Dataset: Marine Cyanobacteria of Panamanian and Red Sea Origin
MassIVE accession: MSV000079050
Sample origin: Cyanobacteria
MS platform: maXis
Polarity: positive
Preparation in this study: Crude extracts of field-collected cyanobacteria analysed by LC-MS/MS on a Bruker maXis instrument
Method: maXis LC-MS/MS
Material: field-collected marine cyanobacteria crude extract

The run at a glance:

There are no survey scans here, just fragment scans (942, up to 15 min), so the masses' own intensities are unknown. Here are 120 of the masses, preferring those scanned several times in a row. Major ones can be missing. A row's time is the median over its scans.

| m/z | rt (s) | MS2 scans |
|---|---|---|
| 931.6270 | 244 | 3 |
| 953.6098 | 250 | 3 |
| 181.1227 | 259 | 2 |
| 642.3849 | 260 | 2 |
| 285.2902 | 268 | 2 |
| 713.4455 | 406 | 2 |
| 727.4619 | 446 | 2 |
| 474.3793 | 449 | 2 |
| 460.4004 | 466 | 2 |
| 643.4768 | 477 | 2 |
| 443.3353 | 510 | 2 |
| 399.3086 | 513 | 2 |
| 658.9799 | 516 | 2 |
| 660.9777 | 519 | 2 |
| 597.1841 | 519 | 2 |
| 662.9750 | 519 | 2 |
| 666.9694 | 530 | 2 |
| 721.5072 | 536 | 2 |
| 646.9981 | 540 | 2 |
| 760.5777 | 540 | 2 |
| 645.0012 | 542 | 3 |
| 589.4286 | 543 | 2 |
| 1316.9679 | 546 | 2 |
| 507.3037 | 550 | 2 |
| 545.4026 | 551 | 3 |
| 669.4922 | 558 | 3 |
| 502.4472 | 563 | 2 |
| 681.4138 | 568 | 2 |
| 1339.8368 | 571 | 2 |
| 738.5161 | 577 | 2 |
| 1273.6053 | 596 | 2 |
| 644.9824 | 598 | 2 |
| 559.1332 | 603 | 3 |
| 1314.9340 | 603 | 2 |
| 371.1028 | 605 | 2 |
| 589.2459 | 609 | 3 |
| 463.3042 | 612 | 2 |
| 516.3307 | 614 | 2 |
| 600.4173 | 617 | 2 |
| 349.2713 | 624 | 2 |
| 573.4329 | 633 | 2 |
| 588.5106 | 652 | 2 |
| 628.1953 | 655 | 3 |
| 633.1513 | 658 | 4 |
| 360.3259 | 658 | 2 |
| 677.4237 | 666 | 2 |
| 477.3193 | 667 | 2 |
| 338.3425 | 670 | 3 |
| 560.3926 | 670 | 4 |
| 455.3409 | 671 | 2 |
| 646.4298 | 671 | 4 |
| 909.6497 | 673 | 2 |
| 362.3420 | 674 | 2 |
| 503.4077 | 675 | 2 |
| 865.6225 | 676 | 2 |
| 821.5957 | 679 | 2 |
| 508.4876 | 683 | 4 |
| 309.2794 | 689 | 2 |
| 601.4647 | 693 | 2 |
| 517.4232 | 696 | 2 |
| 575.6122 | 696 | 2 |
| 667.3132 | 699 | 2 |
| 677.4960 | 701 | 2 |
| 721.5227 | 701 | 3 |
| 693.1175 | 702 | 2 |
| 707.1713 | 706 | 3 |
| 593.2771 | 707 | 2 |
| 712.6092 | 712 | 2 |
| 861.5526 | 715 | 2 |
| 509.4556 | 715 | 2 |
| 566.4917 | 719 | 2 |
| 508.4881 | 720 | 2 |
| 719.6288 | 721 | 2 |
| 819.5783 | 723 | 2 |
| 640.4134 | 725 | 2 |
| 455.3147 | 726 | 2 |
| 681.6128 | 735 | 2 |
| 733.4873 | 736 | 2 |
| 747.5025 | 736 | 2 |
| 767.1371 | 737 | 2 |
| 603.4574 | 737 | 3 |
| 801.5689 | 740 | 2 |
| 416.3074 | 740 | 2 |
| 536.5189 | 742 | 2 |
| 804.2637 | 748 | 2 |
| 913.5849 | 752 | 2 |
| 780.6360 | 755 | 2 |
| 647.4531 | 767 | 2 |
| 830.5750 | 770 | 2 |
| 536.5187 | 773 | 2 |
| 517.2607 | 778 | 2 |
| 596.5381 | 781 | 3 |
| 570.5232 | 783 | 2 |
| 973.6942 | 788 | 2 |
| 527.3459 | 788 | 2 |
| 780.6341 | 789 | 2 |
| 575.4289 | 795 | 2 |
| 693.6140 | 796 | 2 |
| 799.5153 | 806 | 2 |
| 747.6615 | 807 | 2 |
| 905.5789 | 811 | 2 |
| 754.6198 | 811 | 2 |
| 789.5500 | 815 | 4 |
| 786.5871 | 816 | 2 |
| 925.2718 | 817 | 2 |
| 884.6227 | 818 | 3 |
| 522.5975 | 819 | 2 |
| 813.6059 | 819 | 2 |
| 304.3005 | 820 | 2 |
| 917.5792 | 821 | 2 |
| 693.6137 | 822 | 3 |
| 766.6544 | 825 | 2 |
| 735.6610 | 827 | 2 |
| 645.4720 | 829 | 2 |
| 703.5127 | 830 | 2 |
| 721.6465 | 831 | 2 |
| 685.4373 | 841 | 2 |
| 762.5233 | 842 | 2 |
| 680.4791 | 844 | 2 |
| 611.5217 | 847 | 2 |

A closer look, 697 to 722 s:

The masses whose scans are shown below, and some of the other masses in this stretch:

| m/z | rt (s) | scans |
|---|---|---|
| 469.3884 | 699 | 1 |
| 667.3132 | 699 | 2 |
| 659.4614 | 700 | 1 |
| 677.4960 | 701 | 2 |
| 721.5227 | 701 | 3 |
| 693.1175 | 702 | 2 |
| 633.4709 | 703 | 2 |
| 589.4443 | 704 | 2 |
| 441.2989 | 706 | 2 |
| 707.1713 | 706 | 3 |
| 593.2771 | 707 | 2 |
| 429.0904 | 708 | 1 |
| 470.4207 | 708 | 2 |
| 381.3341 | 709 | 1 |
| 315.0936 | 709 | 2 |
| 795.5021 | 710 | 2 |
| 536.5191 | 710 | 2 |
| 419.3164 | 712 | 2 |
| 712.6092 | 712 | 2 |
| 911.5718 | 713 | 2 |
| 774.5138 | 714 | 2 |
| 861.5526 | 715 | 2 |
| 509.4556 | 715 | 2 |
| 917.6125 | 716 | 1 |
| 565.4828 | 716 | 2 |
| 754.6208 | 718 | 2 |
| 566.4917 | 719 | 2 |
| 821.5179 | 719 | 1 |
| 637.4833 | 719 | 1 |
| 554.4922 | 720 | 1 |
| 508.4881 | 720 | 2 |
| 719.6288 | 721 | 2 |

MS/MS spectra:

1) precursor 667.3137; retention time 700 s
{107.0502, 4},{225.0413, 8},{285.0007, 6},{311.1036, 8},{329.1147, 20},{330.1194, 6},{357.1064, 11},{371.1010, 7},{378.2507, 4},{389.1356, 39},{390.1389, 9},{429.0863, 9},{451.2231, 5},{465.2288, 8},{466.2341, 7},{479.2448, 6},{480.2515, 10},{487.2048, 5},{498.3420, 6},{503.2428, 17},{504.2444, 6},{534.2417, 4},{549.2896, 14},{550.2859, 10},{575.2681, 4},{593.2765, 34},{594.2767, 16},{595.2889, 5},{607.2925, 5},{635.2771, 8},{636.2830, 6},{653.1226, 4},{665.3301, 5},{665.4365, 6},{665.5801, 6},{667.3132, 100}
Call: Likely formula C38H42N4O7 ([M+H]+, ion C38H43N4O7+). This scan alone may not settle the call. Confidence 0.77.
Fragment ions: 107.0502 C7H7O+ | 429.0863 C22H13N4O6+ | 534.2417 C33H32N3O4+ | 575.2681 C35H35N4O4+ | 593.2765 C35H37N4O5+ | 595.2889 C35H39N4O5+ | 607.2925 C36H39N4O5+ | 667.3132 C38H43N4O7+ precursor
Chance of each structure for C38H42N4O7 [M+H]+: COC(=O)CCC1=C(C)c2cc3[nH]c(cc4nc(cc5[nH]c(cc1n2)c(C)c5CCC(=O)OC)C(CCC(=O)OC)=C4C)c(C)c3C(C)=O 0.16 | C=Cc1c2[nH]c(c1C)C=C1N=C(C(=C(O)C(=O)OC)C3=NC(=CC4=NC(=C2)C(C)=C4CC)C(C)=C3C(=O)OC)C(CCC(=O)OCC)C1C 0.04 | CCC1=C(C)C2=NC1=CC1=C(C)C3=C(O)C(C)(C(=O)OC)C(=C4NC(=CC5=NC(=C2)C(CC(=O)OC)=C5C)C(C)C4CCC(=O)OC)C3=N1 0.03 | other 0.77

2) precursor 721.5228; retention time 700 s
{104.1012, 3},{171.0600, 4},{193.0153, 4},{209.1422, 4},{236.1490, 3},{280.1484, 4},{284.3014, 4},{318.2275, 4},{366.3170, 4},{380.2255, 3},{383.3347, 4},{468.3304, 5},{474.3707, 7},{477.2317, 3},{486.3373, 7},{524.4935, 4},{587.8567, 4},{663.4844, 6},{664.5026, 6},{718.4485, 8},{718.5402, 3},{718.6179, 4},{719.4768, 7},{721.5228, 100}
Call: The ion is C40H74NaO9+. This ion alone may not settle the call.

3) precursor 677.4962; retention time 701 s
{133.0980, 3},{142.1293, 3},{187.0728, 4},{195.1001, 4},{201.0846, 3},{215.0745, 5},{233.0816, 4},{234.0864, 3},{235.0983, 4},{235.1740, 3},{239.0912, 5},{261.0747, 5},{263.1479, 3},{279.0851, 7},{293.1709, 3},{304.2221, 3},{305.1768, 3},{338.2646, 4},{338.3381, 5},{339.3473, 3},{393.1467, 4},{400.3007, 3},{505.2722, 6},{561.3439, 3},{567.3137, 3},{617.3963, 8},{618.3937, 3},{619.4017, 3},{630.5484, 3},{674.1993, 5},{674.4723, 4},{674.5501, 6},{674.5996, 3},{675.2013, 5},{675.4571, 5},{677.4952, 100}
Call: Ion formula probably C38H70NaO8+. This ion alone may not settle the call.

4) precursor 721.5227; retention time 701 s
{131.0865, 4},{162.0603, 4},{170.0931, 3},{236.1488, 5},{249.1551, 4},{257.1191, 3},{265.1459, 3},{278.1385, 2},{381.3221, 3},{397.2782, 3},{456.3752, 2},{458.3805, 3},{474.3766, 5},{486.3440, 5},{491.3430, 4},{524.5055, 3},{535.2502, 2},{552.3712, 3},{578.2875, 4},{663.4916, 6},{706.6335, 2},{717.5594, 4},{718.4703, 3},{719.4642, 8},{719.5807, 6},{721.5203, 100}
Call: The ion is C40H74NaO9+. This ion alone may not settle the call.

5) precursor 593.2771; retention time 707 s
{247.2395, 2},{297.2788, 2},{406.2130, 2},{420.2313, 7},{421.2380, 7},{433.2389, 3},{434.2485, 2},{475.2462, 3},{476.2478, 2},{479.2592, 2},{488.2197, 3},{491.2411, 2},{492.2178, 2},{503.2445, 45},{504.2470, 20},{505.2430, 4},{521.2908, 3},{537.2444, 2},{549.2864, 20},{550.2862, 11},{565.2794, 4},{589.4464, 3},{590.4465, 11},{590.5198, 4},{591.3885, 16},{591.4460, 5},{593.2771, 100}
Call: Ion formula probably C35H37N4O5+. Confidence 0.59.
Fragment ions: 476.2478 C29H34NO5+ | 491.2411 C31H31N4O2+ | 492.2178 C32H30NO4+ | 503.2445 C32H31N4O2+ | 521.2908 C33H37N4O2+ | 549.2864 C34H37N4O3+ | 565.2794 C34H37N4O4+ | 593.2771 C35H37N4O5+ precursor
Chance of each structure for C35H36N4O5 [M+H]+: C=Cc1c(C)c2cc3nc(c4c5[nH]c(cc6nc(cc1[nH]2)C(C)=C6CC)c(C)c5C(=O)OC4=O)C(CCC(=O)OCC)C3C (in silico) 0.10 | other 0.90

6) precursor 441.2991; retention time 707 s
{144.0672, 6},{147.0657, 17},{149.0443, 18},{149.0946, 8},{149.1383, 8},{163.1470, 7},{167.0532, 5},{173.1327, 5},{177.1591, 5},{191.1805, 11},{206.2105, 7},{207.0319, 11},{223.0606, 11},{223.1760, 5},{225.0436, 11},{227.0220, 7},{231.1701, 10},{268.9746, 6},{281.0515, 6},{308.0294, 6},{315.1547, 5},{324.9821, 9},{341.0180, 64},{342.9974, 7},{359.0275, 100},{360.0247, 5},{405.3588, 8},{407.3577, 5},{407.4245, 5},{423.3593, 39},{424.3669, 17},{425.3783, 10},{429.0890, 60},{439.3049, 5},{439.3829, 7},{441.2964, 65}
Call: Ion formula probably C26H42NaO4+. This ion alone may not settle the call. Much of the strong signal is not assigned to this ion.

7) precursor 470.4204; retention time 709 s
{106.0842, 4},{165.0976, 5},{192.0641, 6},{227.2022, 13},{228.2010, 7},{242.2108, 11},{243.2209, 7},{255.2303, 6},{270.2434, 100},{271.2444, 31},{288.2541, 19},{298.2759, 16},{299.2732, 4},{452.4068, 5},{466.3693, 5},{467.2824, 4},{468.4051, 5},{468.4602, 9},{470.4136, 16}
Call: Likely formula C28H55NO4 ([M+H]+, ion C28H56NO4+). This scan alone may not settle the call. Confidence 0.73.
Fragment ions: 227.2022 C14H27O2+ | 242.2108 C14H28NO2+ | 255.2303 C16H31O2+ | 270.2434 C16H32NO2+ | 288.2541 C16H34NO3+ | 298.2759 C18H36NO2+ | 452.4068 C28H54NO3+
Chance of each structure for C28H55NO4 [M+H]+: 2-[dodecanoyl(2-hydroxyethyl)amino]ethyl dodecanoate, CCCCCCCCCCCC(=O)OCCN(CCO)C(=O)CCCCCCCCCCC 0.47 | other 0.53

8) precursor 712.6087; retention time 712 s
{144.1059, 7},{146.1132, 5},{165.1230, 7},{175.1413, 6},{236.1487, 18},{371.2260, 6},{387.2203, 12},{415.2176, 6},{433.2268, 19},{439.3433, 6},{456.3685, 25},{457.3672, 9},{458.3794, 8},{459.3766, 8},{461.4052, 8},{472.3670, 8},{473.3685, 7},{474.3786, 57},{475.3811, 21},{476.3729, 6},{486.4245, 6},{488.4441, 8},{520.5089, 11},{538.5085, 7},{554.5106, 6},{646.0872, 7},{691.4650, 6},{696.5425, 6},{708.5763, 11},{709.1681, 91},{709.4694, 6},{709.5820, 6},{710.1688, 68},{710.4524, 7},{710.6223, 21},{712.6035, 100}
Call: The ion is C42H82NO7+. This scan alone may not settle the call.

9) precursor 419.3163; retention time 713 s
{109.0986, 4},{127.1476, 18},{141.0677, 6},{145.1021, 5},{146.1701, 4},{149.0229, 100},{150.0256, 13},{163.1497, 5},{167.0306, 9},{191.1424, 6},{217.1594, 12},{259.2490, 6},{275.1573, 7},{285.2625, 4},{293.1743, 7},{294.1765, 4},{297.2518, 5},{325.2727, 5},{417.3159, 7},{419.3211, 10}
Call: Ion formula probably C26H43O4+. Confidence 0.82. Likely class: Benzene and substituted derivatives.
Fragment ions: 127.1476 C9H19+ | 145.1021 C11H13+ | 149.0229 C8H5O3+ | 163.1497 C12H19+ | 191.1424 C13H19O+ | 217.1594 C15H21O+ | 293.1743 C17H25O4+ | 325.2727 C20H37O3+

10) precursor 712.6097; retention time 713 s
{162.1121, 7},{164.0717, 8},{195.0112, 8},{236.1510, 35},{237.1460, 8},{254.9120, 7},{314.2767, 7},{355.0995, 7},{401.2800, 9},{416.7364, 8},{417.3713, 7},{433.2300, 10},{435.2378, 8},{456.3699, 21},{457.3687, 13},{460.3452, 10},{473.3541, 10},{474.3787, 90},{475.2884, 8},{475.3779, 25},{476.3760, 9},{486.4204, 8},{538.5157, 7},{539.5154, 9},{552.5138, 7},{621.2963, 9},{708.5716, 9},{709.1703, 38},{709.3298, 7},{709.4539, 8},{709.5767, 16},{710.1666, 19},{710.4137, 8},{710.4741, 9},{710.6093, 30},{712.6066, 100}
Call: The ion is C42H82NO7+.

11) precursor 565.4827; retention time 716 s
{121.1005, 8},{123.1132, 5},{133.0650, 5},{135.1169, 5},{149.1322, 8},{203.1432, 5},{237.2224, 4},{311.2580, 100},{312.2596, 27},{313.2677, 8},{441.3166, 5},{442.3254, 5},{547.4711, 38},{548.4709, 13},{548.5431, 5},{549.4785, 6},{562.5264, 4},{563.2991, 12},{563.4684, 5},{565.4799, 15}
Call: Likely formula C35H64O5 ([M+H]+, ion C35H65O5+). Confidence 0.95. Likely class: Glycerolipids.
Fragment ions: 121.1005 C9H13+ | 133.0650 C9H9O+ | 135.1169 C10H15+ | 149.1322 C11H17+ | 203.1432 C14H19O+ | 237.2224 C16H29O+ | 311.2580 C19H35O3+ | 547.4711 C35H63O4+ | 565.4799 C35H65O5+ precursor

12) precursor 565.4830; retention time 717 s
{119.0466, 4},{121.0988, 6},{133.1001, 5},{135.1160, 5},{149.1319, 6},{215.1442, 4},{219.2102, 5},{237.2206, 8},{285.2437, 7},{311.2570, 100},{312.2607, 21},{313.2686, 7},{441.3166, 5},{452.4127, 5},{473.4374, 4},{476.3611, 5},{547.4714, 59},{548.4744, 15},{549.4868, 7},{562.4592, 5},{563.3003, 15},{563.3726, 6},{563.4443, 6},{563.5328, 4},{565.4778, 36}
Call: Likely formula C35H64O5 ([M+H]+, ion C35H65O5+). Confidence 0.94. Likely class: Glycerolipids.
Fragment ions: 133.1001 C10H13+ | 135.1160 C10H15+ | 149.1319 C11H17+ | 215.1442 C15H19O+ | 219.2102 C16H27+ | 237.2206 C16H29O+ | 285.2437 C17H33O3+ | 311.2570 C19H35O3+ | 473.4374 C32H57O2+ | 547.4714 C35H63O4+ | 565.4778 C35H65O5+ precursor

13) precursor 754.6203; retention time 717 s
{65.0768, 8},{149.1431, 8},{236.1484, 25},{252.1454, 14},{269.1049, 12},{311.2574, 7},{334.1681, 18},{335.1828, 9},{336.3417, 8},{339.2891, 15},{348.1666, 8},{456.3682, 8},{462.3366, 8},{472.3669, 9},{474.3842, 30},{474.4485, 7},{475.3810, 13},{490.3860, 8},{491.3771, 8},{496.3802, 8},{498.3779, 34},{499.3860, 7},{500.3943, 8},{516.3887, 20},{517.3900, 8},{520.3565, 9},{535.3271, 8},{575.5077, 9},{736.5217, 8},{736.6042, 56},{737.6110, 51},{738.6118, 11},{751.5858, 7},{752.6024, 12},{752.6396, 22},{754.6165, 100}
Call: Ion formula probably C44H84NO8+. Confidence 0.59.
Fragment ions: 236.1484 C10H22NO5+ | 252.1454 C10H22NO6+ | 311.2574 C19H35O3+ | 334.1681 C18H24NO5+ | 339.2891 C21H39O3+ | 348.1666 C15H26NO8+ | 456.3682 C26H50NO5+ | 472.3669 C26H50NO6+ | 474.3842 C26H52NO6+ | 474.4485 C28H60NO4+ | 496.3802 C25H54NO8+ | 498.3779 C28H52NO6+ | 500.3943 C28H54NO6+ | 516.3887 C28H54NO7+ | 575.5077 C37H67O4+ | 736.6042 C44H82NO7+ | 754.6165 C44H84NO8+ precursor

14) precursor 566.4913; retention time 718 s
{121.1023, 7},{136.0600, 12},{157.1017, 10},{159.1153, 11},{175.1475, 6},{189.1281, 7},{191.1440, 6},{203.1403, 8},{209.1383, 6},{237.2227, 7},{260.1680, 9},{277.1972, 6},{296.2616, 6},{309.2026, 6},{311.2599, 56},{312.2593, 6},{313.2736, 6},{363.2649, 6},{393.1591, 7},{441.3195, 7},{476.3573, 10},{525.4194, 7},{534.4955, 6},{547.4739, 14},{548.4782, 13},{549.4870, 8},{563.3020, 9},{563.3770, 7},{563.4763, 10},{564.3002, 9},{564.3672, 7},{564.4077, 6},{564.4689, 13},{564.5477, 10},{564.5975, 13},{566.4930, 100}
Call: Ion formula probably C35H65O5+. The selected precursor is its M+1 isotope peak.

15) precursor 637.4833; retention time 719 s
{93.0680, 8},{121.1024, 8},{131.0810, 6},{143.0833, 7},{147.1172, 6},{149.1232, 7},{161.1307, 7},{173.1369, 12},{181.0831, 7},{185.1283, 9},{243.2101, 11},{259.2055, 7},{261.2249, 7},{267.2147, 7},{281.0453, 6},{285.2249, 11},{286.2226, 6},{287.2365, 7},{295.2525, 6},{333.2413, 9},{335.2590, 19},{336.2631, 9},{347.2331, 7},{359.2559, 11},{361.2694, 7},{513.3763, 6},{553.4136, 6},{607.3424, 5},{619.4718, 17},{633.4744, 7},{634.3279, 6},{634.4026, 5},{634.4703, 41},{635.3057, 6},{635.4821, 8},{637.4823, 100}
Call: Ion formula probably C41H65O5+.

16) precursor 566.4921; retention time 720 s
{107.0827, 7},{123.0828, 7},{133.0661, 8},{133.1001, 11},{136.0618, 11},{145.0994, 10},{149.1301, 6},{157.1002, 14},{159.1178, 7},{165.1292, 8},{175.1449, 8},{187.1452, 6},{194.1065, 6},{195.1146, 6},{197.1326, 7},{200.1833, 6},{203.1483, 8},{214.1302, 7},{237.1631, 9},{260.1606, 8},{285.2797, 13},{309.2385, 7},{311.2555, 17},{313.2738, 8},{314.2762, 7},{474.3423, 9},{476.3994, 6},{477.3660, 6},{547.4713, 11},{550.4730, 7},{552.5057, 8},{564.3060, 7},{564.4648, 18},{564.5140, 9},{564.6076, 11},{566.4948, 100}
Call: Ion formula probably C35H65O5+. The selected precursor is its M+1 isotope peak.

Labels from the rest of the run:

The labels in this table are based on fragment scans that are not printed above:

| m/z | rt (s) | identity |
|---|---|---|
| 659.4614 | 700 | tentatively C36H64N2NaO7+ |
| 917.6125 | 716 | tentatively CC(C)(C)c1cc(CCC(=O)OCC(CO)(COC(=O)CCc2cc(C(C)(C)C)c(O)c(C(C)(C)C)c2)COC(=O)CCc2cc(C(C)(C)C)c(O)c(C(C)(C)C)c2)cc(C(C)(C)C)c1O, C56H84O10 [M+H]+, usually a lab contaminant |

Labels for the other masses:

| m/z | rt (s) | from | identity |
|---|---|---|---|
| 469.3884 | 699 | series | likely an ethoxylated polymer, in a series 44.026 Da apart in neutral mass |
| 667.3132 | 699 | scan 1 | probably C38H42N4O7 [M+H]+ |
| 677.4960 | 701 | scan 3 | tentatively C38H70NaO8+, in a PEG-type series, so probably a contaminant |
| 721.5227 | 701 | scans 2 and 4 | probably C40H74NaO9+, in a PEG-type series, so probably a contaminant |
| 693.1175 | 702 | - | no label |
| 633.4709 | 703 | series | likely an ethoxylated polymer, in a series 44.026 Da apart in neutral mass |
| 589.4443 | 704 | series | likely an ethoxylated polymer, in a series 44.026 Da apart in neutral mass |
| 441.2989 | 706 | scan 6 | tentatively C26H42NaO4+ (the spectrum may be mixed) |
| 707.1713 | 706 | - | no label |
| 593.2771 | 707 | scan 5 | tentatively C35H37N4O5+ |
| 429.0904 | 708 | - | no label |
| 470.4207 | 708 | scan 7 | probably C28H55NO4 [M+H]+ |
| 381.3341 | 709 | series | likely an ethoxylated polymer, in a series 44.026 Da apart in neutral mass |
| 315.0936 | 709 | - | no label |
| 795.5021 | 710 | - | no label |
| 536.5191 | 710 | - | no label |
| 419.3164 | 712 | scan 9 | tentatively C26H43O4+ |
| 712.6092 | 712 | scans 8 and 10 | probably C42H82NO7+ |
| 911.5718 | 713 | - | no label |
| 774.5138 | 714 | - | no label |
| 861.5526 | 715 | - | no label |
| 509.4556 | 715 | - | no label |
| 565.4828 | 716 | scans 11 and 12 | probably C35H64O5 [M+H]+ |
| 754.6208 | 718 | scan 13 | tentatively C44H84NO8+ |
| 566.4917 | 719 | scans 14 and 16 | perhaps an isotope peak of C35H65O5+ |
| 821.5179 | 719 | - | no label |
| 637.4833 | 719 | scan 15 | tentatively C41H65O5+ |
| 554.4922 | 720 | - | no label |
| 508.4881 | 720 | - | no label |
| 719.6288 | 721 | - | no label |